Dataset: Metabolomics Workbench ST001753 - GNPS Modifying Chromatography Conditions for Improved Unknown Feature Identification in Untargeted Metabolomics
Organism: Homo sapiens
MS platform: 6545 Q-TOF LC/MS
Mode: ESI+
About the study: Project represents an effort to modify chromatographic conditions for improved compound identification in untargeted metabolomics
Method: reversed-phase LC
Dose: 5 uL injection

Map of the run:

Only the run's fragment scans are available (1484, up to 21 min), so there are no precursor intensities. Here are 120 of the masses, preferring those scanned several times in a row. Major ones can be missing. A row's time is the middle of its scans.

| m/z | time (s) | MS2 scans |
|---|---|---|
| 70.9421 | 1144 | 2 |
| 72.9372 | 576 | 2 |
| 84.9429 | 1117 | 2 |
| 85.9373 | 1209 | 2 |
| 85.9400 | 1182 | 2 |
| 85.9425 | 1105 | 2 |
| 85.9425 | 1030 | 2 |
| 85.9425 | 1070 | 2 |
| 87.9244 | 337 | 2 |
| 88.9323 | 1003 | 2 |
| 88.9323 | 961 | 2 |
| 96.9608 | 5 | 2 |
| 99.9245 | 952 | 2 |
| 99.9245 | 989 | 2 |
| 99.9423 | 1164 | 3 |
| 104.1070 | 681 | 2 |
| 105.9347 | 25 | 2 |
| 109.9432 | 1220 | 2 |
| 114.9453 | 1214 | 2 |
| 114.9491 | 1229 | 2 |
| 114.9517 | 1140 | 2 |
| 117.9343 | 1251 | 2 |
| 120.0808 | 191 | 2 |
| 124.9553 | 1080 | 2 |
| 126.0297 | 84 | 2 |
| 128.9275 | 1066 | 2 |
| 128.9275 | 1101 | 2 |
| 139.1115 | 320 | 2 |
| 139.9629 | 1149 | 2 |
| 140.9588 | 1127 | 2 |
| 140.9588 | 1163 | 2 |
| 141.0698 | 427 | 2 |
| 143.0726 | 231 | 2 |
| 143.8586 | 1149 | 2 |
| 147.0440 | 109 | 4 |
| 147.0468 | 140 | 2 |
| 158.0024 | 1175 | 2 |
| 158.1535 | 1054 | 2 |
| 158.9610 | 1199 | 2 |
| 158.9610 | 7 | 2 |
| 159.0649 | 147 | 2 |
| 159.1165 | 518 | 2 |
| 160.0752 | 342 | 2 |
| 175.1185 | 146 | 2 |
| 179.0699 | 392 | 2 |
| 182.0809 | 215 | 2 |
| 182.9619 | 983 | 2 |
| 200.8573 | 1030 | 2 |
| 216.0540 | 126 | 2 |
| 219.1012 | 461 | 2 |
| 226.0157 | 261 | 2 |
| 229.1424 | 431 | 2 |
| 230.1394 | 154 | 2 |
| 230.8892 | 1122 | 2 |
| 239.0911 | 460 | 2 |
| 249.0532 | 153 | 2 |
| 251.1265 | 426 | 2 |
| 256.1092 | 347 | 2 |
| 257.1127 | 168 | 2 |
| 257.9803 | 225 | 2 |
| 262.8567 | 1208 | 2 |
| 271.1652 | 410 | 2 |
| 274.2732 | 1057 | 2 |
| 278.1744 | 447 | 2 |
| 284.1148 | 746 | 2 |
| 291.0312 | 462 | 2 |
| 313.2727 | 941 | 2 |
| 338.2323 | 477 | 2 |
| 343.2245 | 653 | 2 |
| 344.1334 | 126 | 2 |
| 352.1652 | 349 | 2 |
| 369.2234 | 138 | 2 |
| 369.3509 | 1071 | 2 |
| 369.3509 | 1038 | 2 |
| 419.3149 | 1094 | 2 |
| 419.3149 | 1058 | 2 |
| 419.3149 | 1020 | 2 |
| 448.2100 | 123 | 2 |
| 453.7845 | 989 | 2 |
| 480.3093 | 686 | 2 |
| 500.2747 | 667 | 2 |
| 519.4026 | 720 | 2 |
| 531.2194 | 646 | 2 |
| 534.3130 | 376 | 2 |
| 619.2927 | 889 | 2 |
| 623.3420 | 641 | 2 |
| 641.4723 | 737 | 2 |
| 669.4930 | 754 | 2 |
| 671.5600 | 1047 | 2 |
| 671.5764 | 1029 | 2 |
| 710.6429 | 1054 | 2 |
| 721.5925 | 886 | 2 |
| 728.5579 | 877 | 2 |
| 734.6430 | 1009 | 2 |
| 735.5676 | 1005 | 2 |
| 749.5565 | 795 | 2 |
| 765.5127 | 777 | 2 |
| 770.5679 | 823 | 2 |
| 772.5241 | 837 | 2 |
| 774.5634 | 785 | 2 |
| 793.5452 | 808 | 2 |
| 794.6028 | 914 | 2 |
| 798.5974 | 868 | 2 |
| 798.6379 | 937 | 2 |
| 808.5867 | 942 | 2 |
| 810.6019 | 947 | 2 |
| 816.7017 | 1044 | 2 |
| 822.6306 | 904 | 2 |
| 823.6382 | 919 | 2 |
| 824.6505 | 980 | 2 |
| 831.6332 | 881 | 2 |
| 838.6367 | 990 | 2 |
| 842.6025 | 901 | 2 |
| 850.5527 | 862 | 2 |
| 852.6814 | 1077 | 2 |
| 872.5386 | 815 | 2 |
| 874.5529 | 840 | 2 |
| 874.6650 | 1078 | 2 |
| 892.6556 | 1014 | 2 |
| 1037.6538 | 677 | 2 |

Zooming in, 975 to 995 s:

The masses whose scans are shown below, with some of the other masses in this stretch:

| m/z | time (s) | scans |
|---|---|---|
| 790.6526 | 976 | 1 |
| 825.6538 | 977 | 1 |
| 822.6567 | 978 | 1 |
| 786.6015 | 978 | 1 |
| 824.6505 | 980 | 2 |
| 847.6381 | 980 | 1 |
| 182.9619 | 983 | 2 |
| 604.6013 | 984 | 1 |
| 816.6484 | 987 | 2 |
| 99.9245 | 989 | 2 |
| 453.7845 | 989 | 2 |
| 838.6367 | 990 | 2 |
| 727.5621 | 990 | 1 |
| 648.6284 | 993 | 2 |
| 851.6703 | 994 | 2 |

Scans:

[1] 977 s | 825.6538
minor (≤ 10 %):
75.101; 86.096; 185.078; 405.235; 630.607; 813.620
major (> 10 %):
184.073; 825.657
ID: Probably PC O-40:4, C48H90NO7P, as [M+H]+. What was isolated is the M+1 isotope of that ion.

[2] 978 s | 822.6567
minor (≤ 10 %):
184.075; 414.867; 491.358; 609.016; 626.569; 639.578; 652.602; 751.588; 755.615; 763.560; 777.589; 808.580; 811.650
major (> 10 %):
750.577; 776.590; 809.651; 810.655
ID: A weak lead: SM 41:2;O2, C46H91N2O6P, [M+Na]+. What was isolated is the M+1 isotope of that ion.

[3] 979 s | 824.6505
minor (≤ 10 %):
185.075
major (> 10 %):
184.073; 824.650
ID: Lipid: PC O-40:4 (C48H90NO7P, [M+H]+).
Assigned peaks:
- 184.073 = C5H15NO4P+
- 824.650 = C48H91NO7P+ precursor

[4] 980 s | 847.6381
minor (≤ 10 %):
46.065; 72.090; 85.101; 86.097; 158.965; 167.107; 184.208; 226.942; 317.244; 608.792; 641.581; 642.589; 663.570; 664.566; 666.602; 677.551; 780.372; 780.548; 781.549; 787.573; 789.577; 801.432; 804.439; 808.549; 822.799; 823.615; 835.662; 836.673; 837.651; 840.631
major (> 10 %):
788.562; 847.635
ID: Tentative composition C48H90NNaO7P+. What was isolated is the M+1 isotope of that ion.

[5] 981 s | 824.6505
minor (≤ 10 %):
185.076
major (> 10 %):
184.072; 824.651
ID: Lipid: PC O-40:4 (C48H90NO7P, [M+H]+). Sum composition; the individual chains are not resolved.
Assigned peaks:
- 184.072 = C5H15NO4P+
- 824.651 = C48H91NO7P+ precursor

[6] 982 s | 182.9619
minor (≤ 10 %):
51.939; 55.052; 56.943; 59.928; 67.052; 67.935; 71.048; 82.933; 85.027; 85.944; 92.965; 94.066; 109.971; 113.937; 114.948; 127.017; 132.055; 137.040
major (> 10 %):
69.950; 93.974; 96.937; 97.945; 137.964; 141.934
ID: Reads as inorganic or metal-containing ion.

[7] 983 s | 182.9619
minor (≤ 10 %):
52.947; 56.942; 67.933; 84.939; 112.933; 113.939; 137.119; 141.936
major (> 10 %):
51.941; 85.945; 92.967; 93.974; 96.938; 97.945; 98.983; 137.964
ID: Reads as inorganic or metal-containing ion.

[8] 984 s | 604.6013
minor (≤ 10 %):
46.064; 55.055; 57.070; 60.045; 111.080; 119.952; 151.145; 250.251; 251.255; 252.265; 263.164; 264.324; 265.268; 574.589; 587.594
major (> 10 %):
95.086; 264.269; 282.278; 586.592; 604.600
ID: Fragments are those of a ceramide. Mass fits Cer 18:1;O2/22:0, C40H79NO3, as [M+H-H2O]+. Double-bond positions are not determined.
Assigned peaks:
- 55.055 = C4H7+
- 111.080 = C7H11O+
- 264.269 = C18H34N+
- 282.278 = C18H36NO+
- 586.592 = C40H76NO+ loss of H2O
- 604.600 = C40H78NO2+ precursor

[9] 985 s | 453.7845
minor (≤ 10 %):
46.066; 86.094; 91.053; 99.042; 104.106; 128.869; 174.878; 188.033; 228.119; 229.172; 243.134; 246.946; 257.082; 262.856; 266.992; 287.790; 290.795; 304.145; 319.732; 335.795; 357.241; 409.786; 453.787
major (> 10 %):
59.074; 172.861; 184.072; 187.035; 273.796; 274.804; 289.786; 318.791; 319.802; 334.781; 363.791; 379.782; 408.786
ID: Reads as inorganic or metal-containing ion.

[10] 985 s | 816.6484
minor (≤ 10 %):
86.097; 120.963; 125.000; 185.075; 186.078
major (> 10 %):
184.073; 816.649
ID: Level 3: PC 38:1 | C46H90NO8P | [M+H]+. Sum composition; the individual chains are not resolved.
Assigned peaks:
- 184.073 = C5H15NO4P+
- 816.649 = C46H91NO8P+ precursor

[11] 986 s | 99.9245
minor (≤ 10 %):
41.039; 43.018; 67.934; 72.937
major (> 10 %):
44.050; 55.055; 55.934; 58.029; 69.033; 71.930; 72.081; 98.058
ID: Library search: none. Formula: undetermined. Mass differences fit CO to 71.930, CO2 to 55.934.

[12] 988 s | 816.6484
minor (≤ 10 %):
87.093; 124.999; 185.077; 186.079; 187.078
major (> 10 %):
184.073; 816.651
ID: [M+H]+ of PC 38:1, C46H90NO8P (rule-based lipid annotation).
Assigned peaks:
- 184.073 = C5H15NO4P+
- 816.651 = C46H91NO8P+ precursor

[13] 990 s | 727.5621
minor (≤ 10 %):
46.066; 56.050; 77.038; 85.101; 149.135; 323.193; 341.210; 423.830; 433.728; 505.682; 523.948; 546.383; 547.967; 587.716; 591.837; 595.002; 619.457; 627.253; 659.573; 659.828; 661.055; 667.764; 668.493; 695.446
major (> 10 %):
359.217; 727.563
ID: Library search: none. Formula: undetermined. Fragments with one fitting formula: 85.101 C6H13+, 77.038 C6H5+, 56.050 C3H6N+.

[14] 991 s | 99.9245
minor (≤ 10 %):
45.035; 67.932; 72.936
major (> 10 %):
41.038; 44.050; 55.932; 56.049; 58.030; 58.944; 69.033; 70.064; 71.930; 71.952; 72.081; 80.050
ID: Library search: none. Formula: undetermined. Mass differences fit CO to 71.930.

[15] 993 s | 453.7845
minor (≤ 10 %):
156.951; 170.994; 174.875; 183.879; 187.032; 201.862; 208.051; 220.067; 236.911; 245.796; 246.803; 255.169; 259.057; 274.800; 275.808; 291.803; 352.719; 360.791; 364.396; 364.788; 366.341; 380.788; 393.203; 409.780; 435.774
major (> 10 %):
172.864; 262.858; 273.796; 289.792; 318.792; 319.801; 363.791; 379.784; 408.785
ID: Reads as inorganic or metal-containing ion.

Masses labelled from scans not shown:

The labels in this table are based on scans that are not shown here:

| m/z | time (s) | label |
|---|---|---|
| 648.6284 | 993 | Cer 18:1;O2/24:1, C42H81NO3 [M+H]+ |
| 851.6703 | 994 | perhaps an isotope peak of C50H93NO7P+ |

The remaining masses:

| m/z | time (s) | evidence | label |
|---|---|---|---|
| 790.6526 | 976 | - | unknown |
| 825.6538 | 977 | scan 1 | perhaps an isotope peak of C48H91NO7P+ |
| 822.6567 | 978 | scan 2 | perhaps an isotope peak of C46H91N2NaO6P+ |
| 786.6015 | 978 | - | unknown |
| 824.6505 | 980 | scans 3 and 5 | PC O-40:4, C48H90NO7P [M+H]+ |
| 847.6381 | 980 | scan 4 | perhaps an isotope peak of C48H90NNaO7P+ |
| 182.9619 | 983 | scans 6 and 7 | probably an inorganic or metal-containing ion |
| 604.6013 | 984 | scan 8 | Cer 18:1;O2/22:0, C40H79NO3 [M+H-H2O]+ |
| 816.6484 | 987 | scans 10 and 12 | PC 38:1, C46H90NO8P [M+H]+ |
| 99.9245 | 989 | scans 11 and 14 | unknown |
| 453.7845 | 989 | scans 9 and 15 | probably an inorganic or metal-containing ion |
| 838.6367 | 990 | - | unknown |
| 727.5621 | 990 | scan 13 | unknown |